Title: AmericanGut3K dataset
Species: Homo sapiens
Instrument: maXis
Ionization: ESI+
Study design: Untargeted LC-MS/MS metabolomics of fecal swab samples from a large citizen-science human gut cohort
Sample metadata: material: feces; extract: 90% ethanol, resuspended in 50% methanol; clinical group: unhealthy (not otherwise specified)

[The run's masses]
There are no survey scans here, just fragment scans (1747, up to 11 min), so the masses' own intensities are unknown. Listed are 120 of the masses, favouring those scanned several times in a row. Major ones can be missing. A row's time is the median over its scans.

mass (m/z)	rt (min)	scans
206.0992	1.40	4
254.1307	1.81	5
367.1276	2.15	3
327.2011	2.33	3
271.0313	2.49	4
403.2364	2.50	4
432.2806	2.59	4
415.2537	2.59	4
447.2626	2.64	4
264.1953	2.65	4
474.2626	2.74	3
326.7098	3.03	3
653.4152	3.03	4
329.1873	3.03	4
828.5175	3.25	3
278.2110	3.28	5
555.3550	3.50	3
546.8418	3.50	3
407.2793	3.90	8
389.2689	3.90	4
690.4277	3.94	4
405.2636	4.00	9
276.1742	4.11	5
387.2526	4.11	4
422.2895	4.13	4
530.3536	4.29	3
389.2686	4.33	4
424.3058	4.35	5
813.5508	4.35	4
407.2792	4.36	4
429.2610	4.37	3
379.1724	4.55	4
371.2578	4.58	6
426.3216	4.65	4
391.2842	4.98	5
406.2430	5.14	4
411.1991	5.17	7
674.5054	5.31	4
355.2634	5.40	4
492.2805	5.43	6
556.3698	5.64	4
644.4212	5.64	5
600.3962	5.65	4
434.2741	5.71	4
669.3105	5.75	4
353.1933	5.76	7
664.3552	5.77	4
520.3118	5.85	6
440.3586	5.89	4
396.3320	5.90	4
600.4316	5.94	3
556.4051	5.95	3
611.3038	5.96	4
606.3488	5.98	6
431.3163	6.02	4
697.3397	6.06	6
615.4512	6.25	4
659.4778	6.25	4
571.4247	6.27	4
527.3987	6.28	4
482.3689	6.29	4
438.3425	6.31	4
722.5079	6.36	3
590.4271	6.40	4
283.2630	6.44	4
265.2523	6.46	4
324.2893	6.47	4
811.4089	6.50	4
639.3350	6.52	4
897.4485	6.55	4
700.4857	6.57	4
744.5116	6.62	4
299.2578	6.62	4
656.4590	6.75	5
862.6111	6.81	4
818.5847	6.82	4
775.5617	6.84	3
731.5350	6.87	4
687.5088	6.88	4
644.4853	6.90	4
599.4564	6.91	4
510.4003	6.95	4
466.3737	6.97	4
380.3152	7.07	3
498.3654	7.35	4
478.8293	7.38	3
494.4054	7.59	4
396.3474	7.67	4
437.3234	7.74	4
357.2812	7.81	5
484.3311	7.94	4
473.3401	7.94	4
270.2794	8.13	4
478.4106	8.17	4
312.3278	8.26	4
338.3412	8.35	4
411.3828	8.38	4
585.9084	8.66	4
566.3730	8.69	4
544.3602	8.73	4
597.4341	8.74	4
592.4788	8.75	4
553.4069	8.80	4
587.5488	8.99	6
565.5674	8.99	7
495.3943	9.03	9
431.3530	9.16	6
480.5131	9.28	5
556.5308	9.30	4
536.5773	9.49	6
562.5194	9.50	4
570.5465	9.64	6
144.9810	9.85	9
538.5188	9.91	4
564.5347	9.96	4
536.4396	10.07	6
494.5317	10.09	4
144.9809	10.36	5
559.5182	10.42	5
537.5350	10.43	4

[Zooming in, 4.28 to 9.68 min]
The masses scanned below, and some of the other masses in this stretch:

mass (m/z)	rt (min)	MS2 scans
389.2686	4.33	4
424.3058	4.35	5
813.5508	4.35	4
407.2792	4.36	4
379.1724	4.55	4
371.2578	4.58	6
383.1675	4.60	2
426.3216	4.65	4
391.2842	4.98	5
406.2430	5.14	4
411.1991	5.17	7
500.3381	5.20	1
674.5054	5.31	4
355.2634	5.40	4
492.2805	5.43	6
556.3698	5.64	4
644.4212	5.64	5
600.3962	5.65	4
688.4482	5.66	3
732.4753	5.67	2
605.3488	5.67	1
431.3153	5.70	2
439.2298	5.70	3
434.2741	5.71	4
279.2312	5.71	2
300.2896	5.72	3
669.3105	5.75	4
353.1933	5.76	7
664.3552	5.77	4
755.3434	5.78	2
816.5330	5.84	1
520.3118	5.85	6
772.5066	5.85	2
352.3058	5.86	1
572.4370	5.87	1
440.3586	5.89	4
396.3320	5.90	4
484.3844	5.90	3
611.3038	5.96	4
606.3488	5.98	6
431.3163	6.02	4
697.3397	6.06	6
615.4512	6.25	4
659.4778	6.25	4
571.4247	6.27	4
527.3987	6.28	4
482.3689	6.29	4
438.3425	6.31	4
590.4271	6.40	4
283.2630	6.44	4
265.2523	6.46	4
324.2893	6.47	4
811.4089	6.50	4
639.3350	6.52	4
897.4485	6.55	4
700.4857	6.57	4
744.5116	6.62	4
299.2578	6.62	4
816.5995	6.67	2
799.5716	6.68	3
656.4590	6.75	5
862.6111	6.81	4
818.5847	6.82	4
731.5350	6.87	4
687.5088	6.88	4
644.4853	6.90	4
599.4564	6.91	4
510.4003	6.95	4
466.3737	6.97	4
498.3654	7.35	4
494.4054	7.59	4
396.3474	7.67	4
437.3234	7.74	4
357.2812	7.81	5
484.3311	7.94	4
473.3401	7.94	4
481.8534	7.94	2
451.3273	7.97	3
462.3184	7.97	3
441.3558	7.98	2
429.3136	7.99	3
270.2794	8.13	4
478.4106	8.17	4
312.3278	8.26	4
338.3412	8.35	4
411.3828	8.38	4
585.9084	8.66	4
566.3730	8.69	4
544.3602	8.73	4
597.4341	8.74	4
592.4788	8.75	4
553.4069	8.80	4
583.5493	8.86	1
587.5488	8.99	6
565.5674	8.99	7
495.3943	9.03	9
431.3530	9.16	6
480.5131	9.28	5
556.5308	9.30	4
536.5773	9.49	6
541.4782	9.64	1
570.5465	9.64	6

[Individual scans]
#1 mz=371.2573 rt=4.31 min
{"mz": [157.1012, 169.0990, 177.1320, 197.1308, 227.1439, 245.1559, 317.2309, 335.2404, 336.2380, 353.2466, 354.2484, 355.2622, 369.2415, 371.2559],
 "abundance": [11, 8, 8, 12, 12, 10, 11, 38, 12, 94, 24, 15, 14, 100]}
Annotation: Ion formula C24H35O3+; adduct and structure open. (p = 0.99).
Peak assignments:
- 157.1012 C12H13+
- 197.1308 C15H17+
- 227.1439 C16H19O+
- 353.2466 C24H33O2+ (loss of H2O)
- 371.2559 precursor

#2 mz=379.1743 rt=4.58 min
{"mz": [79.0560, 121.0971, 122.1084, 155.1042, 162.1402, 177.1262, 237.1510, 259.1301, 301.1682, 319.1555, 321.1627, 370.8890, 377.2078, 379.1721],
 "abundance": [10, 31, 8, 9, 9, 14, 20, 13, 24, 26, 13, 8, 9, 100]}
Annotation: Ion formula C18H28NaO7+; adduct and structure open. A better scan would help confirm this.

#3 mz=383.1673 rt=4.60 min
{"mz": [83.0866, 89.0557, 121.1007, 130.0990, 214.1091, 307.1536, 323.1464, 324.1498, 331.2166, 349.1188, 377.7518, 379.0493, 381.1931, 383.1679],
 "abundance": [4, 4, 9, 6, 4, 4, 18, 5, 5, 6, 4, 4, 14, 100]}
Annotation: Best ion formula, uncertain: C17H28NaO8+.

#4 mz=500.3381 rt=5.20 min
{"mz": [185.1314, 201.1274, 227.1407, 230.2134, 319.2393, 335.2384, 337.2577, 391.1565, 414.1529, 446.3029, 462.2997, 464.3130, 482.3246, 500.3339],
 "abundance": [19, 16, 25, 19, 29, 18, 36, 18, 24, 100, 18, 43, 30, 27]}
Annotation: Best ion formula, uncertain: C30H46NO5+.

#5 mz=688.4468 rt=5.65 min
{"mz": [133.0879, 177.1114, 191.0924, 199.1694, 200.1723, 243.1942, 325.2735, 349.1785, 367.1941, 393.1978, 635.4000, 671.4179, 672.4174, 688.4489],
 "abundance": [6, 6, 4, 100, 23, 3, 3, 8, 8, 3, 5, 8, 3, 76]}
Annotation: Best ion formula, uncertain: C32H66NO14+. (p = 0.81).
Peak assignments:
- 199.1694 C12H23O2+
- 349.1785 C23H25O3+
- 367.1941 C16H31O9+
- 635.4000 C32H59O12+ (loss of 2 H2O + NH3)
- 671.4179 C32H63O14+ (loss of NH3)
- 688.4489 precursor

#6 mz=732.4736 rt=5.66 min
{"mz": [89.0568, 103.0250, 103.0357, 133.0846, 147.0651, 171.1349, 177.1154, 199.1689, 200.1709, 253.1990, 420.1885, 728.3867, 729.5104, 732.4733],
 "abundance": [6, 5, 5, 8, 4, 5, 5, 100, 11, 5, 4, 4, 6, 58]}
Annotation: Best ion formula, uncertain: C34H70NO15+. (p = 0.57).
Peak assignments:
- 147.0651 C6H11O4+
- 199.1689 C12H23O2+
- 732.4733 precursor

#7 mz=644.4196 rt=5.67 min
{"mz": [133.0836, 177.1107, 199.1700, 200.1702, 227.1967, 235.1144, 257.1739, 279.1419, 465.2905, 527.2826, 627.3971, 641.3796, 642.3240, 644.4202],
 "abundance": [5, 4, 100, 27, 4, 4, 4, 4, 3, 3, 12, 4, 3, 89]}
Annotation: Best ion formula, uncertain: C30H62NO13+. (p = 0.58).
Peak assignments:
- 199.1700 C12H23O2+
- 257.1739 C14H25O4+
- 627.3971 C30H59O13+ (loss of NH3)
- 644.4202 precursor

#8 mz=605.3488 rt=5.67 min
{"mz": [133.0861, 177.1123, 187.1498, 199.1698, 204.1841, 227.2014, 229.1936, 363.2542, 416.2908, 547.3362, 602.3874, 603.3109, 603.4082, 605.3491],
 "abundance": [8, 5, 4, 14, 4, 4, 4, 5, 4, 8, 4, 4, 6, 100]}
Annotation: Ion formula C28H54NaO12+; adduct and structure open. A better scan would help confirm this.

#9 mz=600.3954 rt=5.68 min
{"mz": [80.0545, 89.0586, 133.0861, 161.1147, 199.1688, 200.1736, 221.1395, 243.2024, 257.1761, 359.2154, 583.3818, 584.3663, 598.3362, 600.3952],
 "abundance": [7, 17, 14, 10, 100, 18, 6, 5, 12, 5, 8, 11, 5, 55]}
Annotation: Likely CCCCCCCCCC(=O)OCCOCCOCCOCCOCCOCCOCCOCCOCC(=O)O (C28H54O12, [M+NH4]+). A better scan would help confirm this. (p = 0.75).
Chance of each structure for C28H54O12 [M+NH4]+:
- CCCCCCCCCC(=O)OCCOCCOCCOCCOCCOCCOCCOCCOCC(=O)O, p=0.75
- not listed, p=0.25
Peak assignments:
- 89.0586 C4H9O2+
- 133.0861 C6H13O3+
- 199.1688 C12H23O2+
- 257.1761 C17H23NO+•
- 584.3663 C27H54NO12+ (loss of CH4)
- 600.3952 precursor

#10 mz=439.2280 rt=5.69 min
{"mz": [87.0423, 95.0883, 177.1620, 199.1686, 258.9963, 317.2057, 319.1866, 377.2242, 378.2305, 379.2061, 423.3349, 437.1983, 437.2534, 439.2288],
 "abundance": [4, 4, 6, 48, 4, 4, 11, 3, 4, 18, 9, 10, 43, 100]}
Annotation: Ion formula C21H36NaO8+; adduct and structure open. A better scan would help confirm this. (p = 0.90).
Peak assignments:
- 199.1686 C12H23O2+
- 319.1866 C17H28NaO4+
- 379.2061 C19H32NaO6+ (loss of C2H4O2)
- 439.2288 precursor

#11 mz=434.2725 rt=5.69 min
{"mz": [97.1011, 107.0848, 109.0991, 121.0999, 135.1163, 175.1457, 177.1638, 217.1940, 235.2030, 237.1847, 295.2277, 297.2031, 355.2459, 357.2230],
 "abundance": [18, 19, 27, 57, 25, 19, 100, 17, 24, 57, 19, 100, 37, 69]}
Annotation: Likely formula C21H36O8 ([M+NH4]+, ion C21H40NO8+). (p = 0.94).
Chance of each structure for C21H36O8 [M+NH4]+:
- [7-acetyloxy-4,4-bis(3-acetyloxypropyl)heptyl] acetate, CC(=O)OCCCC(CCCOC(C)=O)(CCCOC(C)=O)CCCOC(C)=O, p=0.07
- [(2S,3S,4R)-2,3,4-triacetyloxytridecyl] acetate, CCCCCCCCCC(OC(C)=O)C(OC(C)=O)C(COC(C)=O)OC(C)=O, p=0.05
- not listed, p=0.88
Peak assignments:
- 97.1011 C7H13+
- 107.0848 C8H11+
- 121.0999 C9H13+
- 135.1163 C10H15+
- 177.1638 C13H21+
- 217.1940 C16H25+
- 237.1847 C15H25O2+
- 295.2277 C18H31O3+
- 355.2459 C20H35O5+ (loss of CH5NO3)

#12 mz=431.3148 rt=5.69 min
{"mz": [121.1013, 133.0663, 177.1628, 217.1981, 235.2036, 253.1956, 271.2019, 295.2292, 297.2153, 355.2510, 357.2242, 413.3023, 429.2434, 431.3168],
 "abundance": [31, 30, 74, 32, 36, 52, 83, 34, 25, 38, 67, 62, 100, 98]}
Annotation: Likely formula C27H42O4 ([M+H]+, ion C27H43O4+).

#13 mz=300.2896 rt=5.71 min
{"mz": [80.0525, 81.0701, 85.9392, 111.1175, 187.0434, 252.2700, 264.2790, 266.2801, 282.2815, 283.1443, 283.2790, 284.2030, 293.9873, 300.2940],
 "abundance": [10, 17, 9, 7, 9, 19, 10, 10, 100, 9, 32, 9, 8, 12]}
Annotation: Ion formula C18H38NO2+; adduct and structure open.

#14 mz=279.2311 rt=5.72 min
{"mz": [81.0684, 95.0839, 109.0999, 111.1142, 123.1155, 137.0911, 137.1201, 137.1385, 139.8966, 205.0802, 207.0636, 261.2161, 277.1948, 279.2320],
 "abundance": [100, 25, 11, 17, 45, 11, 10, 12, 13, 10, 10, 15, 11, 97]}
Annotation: Likely formula C18H30O2 ([M+H]+, ion C18H31O2+). Much of the strong signal is not assigned to this ion.

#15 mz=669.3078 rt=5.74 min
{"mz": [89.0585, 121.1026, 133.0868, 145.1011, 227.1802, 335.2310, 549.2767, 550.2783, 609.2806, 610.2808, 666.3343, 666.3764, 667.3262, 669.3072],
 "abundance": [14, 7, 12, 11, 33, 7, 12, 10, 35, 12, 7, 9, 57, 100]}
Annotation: Best ion formula, uncertain: C31H50NaO14+. A better scan would help confirm this.

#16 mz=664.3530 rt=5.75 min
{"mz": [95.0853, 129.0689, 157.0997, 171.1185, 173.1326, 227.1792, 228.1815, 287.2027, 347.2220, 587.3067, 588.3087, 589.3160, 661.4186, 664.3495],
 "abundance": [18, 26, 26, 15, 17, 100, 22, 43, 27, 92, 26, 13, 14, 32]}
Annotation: Best ion formula, uncertain: C31H54NO14+. This ion alone may not settle the call. (p = 0.82).
Peak assignments:
- 95.0853 C7H11+
- 129.0689 C10H9+
- 173.1326 C13H17+
- 227.1792 C17H23+
- 347.2220 C21H31O4+
- 587.3067 C29H47O12+ (loss of C2H7NO2)
- 664.3495 precursor

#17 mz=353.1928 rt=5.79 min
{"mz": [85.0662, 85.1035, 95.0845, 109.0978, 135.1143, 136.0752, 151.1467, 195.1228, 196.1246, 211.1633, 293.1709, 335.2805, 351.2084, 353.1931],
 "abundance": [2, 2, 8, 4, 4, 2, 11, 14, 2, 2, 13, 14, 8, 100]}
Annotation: Best ion formula, uncertain: C17H30NaO6+. A better scan would help confirm this.

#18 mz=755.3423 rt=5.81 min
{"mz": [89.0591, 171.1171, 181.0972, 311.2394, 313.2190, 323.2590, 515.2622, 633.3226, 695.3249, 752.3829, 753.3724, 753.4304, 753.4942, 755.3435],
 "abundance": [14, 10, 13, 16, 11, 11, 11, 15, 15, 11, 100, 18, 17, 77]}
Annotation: Fragments with one fitting formula: 171.1171 C13H15+, 89.0591 C4H9O2+.

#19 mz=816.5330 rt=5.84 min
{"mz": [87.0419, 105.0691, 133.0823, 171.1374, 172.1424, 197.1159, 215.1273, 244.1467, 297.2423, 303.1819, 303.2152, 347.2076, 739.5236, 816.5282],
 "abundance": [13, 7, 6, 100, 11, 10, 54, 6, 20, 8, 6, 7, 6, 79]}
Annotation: Likely formula C39H74O16 ([M+NH4]+, ion C39H78NO16+). A better scan would help confirm this. (p = 0.85).
Peak assignments:
- 105.0691 C8H9+
- 171.1374 C10H19O2+
- 197.1159 C11H17O3+
- 215.1273 C11H19O4+
- 297.2423 C18H33O3+
- 303.2152 C16H31O5+
- 347.2076 C17H31O7+
- 816.5282 precursor

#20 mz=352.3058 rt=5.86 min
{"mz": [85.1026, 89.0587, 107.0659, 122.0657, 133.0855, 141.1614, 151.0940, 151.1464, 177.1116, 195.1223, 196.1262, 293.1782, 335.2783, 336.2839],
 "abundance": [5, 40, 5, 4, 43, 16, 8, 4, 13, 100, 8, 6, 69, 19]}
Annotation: Best ion formula, uncertain: C18H42NO5+. A better scan would help confirm this. (p = 0.73).
Chance of each structure for C18H38O5 [M+NH4]+:
- 2-[2-[2-(2-decoxyethoxy)ethoxy]ethoxy]ethanol, CCCCCCCCCCOCCOCCOCCOCCO, p=0.27
- not listed, p=0.73
Peak assignments:
- 195.1223 C8H19O5+
- 335.2783 C18H39O5+ (loss of NH3)

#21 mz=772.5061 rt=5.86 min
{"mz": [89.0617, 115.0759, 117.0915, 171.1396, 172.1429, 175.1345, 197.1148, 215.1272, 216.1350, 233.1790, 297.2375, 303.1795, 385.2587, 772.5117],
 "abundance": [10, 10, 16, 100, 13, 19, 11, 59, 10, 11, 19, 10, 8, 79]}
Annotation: Fragments with one fitting formula: 117.0915 C6H13O2+, 115.0759 C6H11O2+.

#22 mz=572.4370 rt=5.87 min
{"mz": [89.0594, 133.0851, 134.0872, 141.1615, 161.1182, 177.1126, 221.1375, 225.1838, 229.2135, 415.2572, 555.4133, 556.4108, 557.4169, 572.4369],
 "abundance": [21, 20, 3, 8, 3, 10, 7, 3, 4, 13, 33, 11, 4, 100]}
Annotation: Best ion formula, uncertain: C28H62NO10+. A better scan would help confirm this.

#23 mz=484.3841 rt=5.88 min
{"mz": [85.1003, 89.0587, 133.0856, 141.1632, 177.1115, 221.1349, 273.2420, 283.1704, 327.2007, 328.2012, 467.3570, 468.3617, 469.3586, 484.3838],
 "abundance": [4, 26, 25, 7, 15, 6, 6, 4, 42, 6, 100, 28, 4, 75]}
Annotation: [M+NH4]+ of C24H50O8; a weak lead is CCCCCCCCCCOCCOCCOCCOCCOCCOCCOCCO or something close to it. (p = 0.59).
Peak assignments:
- 85.1003 C6H13+
- 89.0587 C4H9O2+
- 133.0856 C6H13O3+
- 141.1632 C10H21+
- 327.2007 C14H31O8+
- 467.3570 C24H51O8+ (loss of NH3)
- 484.3838 precursor

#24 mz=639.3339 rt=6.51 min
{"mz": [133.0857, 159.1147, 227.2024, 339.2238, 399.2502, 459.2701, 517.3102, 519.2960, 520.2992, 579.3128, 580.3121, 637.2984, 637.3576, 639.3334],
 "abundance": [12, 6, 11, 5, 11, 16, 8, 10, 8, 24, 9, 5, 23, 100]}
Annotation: Best ion formula, uncertain: C31H52NaO12+. A better scan would help confirm this. (p = 0.77).
Peak assignments:
- 133.0857 C6H13O3+
- 399.2502 C23H36NaO4+
- 459.2701 C25H40NaO6+
- 517.3102 C28H46NaO7+
- 519.2960 C29H43O8+
- 579.3128 C29H48NaO10+ (loss of C2H4O2)
- 639.3334 precursor

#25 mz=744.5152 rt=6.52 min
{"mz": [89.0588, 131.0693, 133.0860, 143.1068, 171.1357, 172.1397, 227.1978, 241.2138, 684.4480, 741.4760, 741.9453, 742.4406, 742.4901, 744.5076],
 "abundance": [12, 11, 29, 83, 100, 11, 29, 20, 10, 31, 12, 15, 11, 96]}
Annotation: Ion formula C36H74NO14+; adduct and structure open. A better scan would help confirm this.

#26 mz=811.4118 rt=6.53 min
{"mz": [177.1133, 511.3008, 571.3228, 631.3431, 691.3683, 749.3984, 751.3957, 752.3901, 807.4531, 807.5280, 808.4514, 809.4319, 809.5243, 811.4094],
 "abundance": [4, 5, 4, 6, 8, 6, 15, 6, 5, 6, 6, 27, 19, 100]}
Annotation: Best ion formula, uncertain: C39H64NaO16+. A better scan would help confirm this.

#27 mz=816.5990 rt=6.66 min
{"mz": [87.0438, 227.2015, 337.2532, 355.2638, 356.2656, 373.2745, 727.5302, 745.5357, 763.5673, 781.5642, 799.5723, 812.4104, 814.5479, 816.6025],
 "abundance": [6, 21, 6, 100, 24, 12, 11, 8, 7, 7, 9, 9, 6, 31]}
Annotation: Likely formula C48H78O9 ([M+NH4]+, ion C48H82NO9+). (p = 0.75).
Chance of each structure for C48H78O9 [M+NH4]+:
- CC(CCC(=O)OC1CCC2(C)C(C1)CC(O)C1C2CC(O)C2(C)C(C(C)CCC(=O)O)CCC12)C1CCC2C3C(O)CC4CC(O)CCC4(C)C3CC(O)C12C, p=0.38
- not listed, p=0.62
Peak assignments:
- 87.0438 C4H7O2+
- 227.2015 C14H27O2+
- 337.2532 C24H33O+
- 355.2638 C24H35O2+
- 373.2745 C24H37O3+
- 727.5302 C48H71O5+
- 745.5357 C48H73O6+
- 763.5673 C45H79O9+ (loss of C3H3N)
- 781.5642 C48H77O8+ (loss of H2O + NH3)
- 799.5723 C48H79O9+ (loss of NH3)
- 816.6025 precursor

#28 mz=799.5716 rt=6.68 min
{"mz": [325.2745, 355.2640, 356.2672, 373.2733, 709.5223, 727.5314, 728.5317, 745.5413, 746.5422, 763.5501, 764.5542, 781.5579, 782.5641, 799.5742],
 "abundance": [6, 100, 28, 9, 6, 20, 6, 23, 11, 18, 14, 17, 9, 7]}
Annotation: Elutes with scan 27, and the two masses fit one molecule, C48H78O9, as [M+NH4]+ there and [M+H]+ here. [M+H]+ of C48H78O9; a weak lead is CC(CCC(=O)OC1CCC2(C)C(C1)CC(O)C1C2CC(O)C2(C)C(C(C)CCC(=O)O)CCC12)C1CCC2C3C(O)CC4CC(O)CCC4(C)C3CC(O)C12C or something close to it. (p = 0.52).
Chance of each structure for C48H78O9 [M+H]+:
- CC(CCC(=O)OC1CCC2(C)C(C1)CC(O)C1C2CC(O)C2(C)C(C(C)CCC(=O)O)CCC12)C1CCC2C3C(O)CC4CC(O)CCC4(C)C3CC(O)C12C, p=0.44
- CC(CCC(=O)OC(=O)CCC(C)C1CCC2C3C(O)CC4CC(O)CCC4(C)C3CC(O)C12C)C1CCC2C3C(O)CC4CC(O)CCC4(C)C3CC(O)C12C, p=0.07
- not listed, p=0.49
Peak assignments:
- 325.2745 C20H37O3+
- 355.2640 C24H35O2+
- 373.2733 C24H37O3+
- 709.5223 C41H73O9+ (loss of C7H6)
- 727.5314 C48H71O5+
- 745.5413 C48H73O6+ (loss of 3 H2O)
- 763.5501 C48H75O7+ (loss of 2 H2O)
- 764.5542 C48H76O7+•
- 781.5579 C48H77O8+ (loss of H2O)
- 799.5742 precursor

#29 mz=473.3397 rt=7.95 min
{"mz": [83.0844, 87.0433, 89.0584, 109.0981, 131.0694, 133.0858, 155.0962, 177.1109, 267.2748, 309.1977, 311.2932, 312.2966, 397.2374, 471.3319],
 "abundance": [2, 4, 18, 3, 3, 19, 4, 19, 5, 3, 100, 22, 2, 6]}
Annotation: Best ion formula, uncertain: C28H45N2O4+. A better scan would help confirm this. (p = 0.70).
Peak assignments:
- 87.0433 C4H7O2+
- 311.2932 C20H39O2+

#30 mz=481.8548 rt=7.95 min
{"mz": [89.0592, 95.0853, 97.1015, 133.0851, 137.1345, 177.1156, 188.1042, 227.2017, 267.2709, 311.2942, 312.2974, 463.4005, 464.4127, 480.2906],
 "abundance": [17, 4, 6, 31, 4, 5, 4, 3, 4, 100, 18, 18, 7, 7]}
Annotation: Fragments with one fitting formula: 97.1015 C7H13+, 89.0592 C4H9O2+.

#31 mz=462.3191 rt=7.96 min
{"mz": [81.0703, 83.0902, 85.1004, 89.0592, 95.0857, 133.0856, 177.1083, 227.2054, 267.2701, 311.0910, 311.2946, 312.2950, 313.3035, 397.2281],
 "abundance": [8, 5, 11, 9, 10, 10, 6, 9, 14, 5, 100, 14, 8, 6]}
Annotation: Best ion formula, uncertain: C27H44NO5+. A better scan would help confirm this. (p = 0.80).
Chance of each structure for C27H40O5 [M+NH4]+:
- CC1CCC2(OC1)OC1CC3C4CCC5CC(O)CCC5(C)C4C(=O)C(=O)C3(C)C1C2C, p=0.14
- Nummularogenin, CC1CCC2(OC1)OC1CC3C4CCC5CC(O)C(=O)CC5(C)C4CC(=O)C3(C)C1C2C, p=0.12
- CC1COC2(OC3CC4C5CCC6CC(O)CCC6(C)C5CC(=O)C4(C)C3C2C)C(=O)C1, p=0.07
- CC1CCC2(OC1)OC1CC3C4C(=O)CC5CC(O)CCC5(C)C4CC(=O)C3(C)C1C2C, p=0.03
- CC1CCC2(OC1)OC1CC3C4CCC5=CC(O)C(O)CC5(C)C4CC(=O)C3(C)C1C2C, p=0.03
- not listed, p=0.61
Peak assignments:
- 81.0703 C6H9+
- 85.1004 C6H13+
- 95.0857 C7H11+
- 311.2946 C20H39O2+

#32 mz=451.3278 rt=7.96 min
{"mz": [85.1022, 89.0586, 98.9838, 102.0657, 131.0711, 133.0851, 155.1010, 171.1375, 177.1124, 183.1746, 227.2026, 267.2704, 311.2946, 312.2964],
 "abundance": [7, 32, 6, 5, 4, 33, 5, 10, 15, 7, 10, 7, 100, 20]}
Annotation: Fragments with one fitting formula: 102.0657 C3H8N3O+, 89.0586 C4H9O2+. Ranked ion formulas (unconfirmed): C23H47O8+ 0.33.

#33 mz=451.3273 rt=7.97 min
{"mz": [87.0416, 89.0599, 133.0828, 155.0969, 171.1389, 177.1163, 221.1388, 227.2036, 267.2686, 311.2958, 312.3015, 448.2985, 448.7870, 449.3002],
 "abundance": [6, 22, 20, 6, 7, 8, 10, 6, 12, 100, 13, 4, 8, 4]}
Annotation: Fragments with one fitting formula: 89.0599 C4H9O2+. Ranked ion formulas (unconfirmed): C23H47O8+ 0.32.

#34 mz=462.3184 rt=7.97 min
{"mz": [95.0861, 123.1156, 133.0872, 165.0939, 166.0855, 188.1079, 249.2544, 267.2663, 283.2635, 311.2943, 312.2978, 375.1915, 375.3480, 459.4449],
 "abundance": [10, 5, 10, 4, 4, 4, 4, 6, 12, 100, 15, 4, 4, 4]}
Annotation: Best ion formula, uncertain: C27H44NO5+. A better scan would help confirm this. (p = 0.84).
Chance of each structure for C27H40O5 [M+NH4]+:
- Nummularogenin, CC1CCC2(OC1)OC1CC3C4CCC5CC(O)C(=O)CC5(C)C4CC(=O)C3(C)C1C2C, p=0.10
- CC1CCC2(OC1)OC1CC3C4CCC5CC(O)CCC5(C)C4C(=O)C(=O)C3(C)C1C2C, p=0.07
- CC1COC2(OC3CC4C5CCC6CC(O)CCC6(C)C5CC(=O)C4(C)C3C2C)C(=O)C1, p=0.06
- Kammogenin, CC1CCC2(OC1)OC1CC3C4CC=C5CC(O)C(O)CC5(C)C4CC(=O)C3(C)C1C2C, p=0.05
- CC1CCC2(OC1)OC1CC3C4CCC5=CC(O)C(O)CC5(C)C4CC(=O)C3(C)C1C2C, p=0.03
- not listed, p=0.69
Peak assignments:
- 95.0861 C7H11+
- 123.1156 C9H15+
- 166.0855 C9H12NO2+
- 267.2663 C18H35O+
- 283.2635 C18H35O2+
- 311.2943 C20H39O2+

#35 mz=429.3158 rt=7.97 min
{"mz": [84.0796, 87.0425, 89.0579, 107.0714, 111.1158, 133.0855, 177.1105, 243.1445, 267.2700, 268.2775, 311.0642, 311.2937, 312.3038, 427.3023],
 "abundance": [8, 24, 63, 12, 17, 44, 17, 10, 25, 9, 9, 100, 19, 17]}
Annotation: Fragments with one fitting formula: 111.1158 C8H15+, 84.0796 C5H10N+.

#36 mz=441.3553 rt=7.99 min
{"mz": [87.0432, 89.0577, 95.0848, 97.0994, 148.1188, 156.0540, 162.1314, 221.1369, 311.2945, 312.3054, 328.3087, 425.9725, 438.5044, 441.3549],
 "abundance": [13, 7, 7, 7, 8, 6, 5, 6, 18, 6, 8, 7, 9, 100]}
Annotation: Best ion formula, uncertain: C26H49O5+. A better scan would help confirm this.

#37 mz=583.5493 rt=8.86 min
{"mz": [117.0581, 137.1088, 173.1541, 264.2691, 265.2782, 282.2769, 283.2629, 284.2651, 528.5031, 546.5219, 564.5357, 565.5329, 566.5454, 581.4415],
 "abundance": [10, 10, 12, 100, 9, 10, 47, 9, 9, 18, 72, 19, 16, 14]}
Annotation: Likely the lipid Cer 36:1;O3 (C36H71NO4, [M+H]+). The selected precursor is its M+1 isotope peak. (p = 0.74)

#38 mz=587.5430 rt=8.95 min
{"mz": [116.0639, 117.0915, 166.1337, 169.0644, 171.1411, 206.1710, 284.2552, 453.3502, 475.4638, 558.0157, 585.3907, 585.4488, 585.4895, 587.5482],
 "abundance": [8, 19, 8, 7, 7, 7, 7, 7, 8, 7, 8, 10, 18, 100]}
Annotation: Fragments with one fitting formula: 117.0915 C6H13O2+.

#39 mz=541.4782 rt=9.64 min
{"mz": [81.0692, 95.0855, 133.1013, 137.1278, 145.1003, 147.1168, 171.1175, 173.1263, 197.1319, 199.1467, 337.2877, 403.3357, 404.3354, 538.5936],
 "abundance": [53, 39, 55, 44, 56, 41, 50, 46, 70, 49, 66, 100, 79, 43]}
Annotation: Fragments with one fitting formula: 171.1175 C13H15+, 147.1168 C11H15+, 145.1003 C11H13+, 133.1013 C10H13+, 95.0855 C7H11+, 81.0692 C6H9+.

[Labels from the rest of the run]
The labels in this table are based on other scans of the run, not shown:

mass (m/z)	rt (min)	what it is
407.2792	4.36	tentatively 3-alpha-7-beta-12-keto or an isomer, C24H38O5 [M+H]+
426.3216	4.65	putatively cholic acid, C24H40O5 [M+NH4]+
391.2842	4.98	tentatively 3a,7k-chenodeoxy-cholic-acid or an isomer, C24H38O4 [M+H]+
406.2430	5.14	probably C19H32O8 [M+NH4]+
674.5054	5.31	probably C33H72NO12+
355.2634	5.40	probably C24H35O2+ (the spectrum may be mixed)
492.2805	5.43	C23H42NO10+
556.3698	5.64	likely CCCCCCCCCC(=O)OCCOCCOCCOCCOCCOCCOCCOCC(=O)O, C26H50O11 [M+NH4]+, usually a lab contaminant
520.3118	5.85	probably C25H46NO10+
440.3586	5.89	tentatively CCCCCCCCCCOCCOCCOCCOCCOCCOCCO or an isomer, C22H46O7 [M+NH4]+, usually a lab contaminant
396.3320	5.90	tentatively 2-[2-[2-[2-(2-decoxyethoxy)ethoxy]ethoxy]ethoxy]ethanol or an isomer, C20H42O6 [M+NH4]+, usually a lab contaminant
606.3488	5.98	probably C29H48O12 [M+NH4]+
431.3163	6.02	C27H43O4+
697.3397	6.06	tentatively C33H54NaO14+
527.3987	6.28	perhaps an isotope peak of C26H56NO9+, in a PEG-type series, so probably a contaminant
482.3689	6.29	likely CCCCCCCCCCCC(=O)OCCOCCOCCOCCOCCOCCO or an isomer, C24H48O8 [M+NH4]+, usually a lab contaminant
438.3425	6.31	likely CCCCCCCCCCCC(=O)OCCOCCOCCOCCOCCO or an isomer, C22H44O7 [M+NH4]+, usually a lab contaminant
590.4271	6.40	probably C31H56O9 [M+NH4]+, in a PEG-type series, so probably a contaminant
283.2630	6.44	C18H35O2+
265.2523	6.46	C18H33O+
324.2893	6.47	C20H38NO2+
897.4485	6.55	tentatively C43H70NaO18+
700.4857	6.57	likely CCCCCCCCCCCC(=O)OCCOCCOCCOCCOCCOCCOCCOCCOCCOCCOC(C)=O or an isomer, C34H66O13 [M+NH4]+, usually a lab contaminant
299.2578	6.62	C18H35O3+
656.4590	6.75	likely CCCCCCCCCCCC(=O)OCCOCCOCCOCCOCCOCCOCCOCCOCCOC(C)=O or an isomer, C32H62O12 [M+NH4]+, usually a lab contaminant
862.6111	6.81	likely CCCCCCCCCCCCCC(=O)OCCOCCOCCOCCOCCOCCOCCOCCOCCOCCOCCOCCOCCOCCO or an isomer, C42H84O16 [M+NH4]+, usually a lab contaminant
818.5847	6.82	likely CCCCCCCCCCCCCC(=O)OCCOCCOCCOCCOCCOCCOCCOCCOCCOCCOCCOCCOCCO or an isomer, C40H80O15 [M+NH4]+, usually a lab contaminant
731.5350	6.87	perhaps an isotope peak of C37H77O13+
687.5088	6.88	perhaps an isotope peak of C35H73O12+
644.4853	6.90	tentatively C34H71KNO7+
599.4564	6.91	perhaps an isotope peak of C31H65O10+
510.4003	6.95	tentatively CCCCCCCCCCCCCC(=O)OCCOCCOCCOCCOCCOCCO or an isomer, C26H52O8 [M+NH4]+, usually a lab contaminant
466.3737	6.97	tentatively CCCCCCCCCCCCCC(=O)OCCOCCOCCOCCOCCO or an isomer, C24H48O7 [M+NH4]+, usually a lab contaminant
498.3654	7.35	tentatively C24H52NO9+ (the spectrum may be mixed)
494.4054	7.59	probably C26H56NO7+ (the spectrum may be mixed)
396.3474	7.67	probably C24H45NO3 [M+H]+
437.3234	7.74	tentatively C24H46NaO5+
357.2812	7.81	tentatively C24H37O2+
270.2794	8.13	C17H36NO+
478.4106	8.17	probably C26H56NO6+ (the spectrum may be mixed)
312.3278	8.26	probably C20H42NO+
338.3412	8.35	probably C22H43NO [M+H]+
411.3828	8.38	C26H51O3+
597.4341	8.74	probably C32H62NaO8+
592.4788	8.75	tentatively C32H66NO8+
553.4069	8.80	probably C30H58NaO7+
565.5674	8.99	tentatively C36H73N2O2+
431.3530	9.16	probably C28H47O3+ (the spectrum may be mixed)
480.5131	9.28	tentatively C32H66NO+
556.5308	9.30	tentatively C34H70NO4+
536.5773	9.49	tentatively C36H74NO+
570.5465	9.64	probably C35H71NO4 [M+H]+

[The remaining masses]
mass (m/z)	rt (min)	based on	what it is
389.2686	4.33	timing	probably [M+H-H2O]+ of the molecule that gives 407.2792 (tentatively 3-alpha-7-beta-12-keto or an isomer)
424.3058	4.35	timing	probably [M+NH4]+ of the molecule that gives 407.2792 (tentatively 3-alpha-7-beta-12-keto or an isomer)
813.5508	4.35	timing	probably [2M+H]+ of the molecule that gives 407.2792 (tentatively 3-alpha-7-beta-12-keto or an isomer)
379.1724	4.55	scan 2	probably C18H28NaO7+
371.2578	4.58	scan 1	C24H35O3+
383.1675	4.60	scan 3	tentatively C17H28NaO8+
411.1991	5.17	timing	probably [M+Na]+ of the molecule that gives 406.2430 (C19H32O8)
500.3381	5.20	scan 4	tentatively C30H46NO5+
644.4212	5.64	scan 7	tentatively C30H62NO13+, in a PEG-type series, so probably a contaminant
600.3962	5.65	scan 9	likely CCCCCCCCCC(=O)OCCOCCOCCOCCOCCOCCOCCOCCOCC(=O)O, C28H54O12 [M+NH4]+, usually a lab contaminant
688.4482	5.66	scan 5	tentatively C32H66NO14+, in a PEG-type series, so probably a contaminant
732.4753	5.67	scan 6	tentatively C34H70NO15+, in a PEG-type series, so probably a contaminant
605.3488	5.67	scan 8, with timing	probably [M+Na]+ of the molecule that gives 600.3962 (C28H54O12), usually a lab contaminant
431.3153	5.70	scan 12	probably C27H42O4 [M+H]+
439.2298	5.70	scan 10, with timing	probably [M+Na]+ of the molecule that gives 434.2741 (C21H36O8)
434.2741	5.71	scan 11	probably C21H36O8 [M+NH4]+
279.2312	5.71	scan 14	probably C18H30O2 [M+H]+ (the spectrum may be mixed)
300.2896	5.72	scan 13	probably C18H38NO2+
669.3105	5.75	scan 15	tentatively C31H50NaO14+
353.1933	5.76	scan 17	tentatively C17H30NaO6+
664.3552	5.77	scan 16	tentatively C31H54NO14+
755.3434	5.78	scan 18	unknown
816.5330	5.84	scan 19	probably C39H74O16 [M+NH4]+
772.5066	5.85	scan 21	unknown
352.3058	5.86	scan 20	tentatively C18H42NO5+, in a PEG-type series, so probably a contaminant
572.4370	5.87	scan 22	tentatively C28H62NO10+, in a PEG-type series, so probably a contaminant
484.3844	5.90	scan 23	tentatively CCCCCCCCCCOCCOCCOCCOCCOCCOCCOCCO or an isomer, C24H50O8 [M+NH4]+, usually a lab contaminant
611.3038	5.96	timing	probably [M+Na]+ of the molecule that gives 606.3488 (C29H48O12)
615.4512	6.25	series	probably a PEG-type polymer or detergent, one of a series with steps of C2H4O
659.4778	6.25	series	probably a PEG-type polymer or detergent, one of a series with steps of C2H4O
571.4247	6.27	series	probably a PEG-type polymer or detergent, one of a series with steps of C2H4O
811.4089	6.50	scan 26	tentatively C39H64NaO16+
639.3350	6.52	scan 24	tentatively C31H52NaO12+
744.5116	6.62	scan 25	probably C36H74NO14+
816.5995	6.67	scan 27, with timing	probably [M+NH4]+ of the molecule that gives 799.5716 (C48H78O9)
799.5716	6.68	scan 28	tentatively CC(CCC(=O)OC1CCC2(C)C(C1)CC(O)C1C2CC(O)C2(C)C(C(C)CCC(=O)O)CCC12)C1CCC2C3C(O)CC4CC(O)CCC4(C)C3CC(O)C12C or an isomer, C48H78O9 [M+H]+
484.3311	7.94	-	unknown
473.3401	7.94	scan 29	tentatively C28H45N2O4+
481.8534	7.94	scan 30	unknown
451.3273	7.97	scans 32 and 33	unknown
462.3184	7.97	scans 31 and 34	tentatively C27H44NO5+
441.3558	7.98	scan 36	tentatively C26H49O5+
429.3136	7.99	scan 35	unknown
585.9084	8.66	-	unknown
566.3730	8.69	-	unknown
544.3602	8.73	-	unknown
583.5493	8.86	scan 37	perhaps an isotope peak of C36H72NO4+
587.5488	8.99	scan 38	unknown
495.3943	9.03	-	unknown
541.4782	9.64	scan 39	unknown

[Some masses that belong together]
- At 4.36 min, 4 masses probably come from one molecule, tentatively 3-alpha-7-beta-12-keto or an isomer (C24H38O5): 407.2792 [M+H]+, 424.3058 [M+NH4]+, 389.2686 [M+H-H2O]+ and 813.5508 [2M+H]+.
- At 5.14 min, 2 masses probably come from one molecule, C19H32O8: 406.2430 [M+NH4]+ and 411.1991 [M+Na]+.
- At 5.65 min, 2 masses probably come from one molecule, likely CCCCCCCCCC(=O)OCCOCCOCCOCCOCCOCCOCCOCCOCC(=O)O (C28H54O12), usually a lab contaminant: 600.3962 [M+NH4]+ and 605.3488 [M+Na]+.
- At 5.71 min, 2 masses probably come from one molecule, C21H36O8: 434.2741 [M+NH4]+ and 439.2298 [M+Na]+.
- At 5.98 min, 2 masses probably come from one molecule, C29H48O12: 606.3488 [M+NH4]+ and 611.3038 [M+Na]+.
- At 6.68 min, 2 masses probably come from one molecule, tentatively CC(CCC(=O)OC1CCC2(C)C(C1)CC(O)C1C2CC(O)C2(C)C(C(C)CCC(=O)O)CCC12)C1CCC2C3C(O)CC4CC(O)CCC4(C)C3CC(O)C12C or an isomer (C48H78O9): 799.5716 [M+H]+ and 816.5995 [M+NH4]+.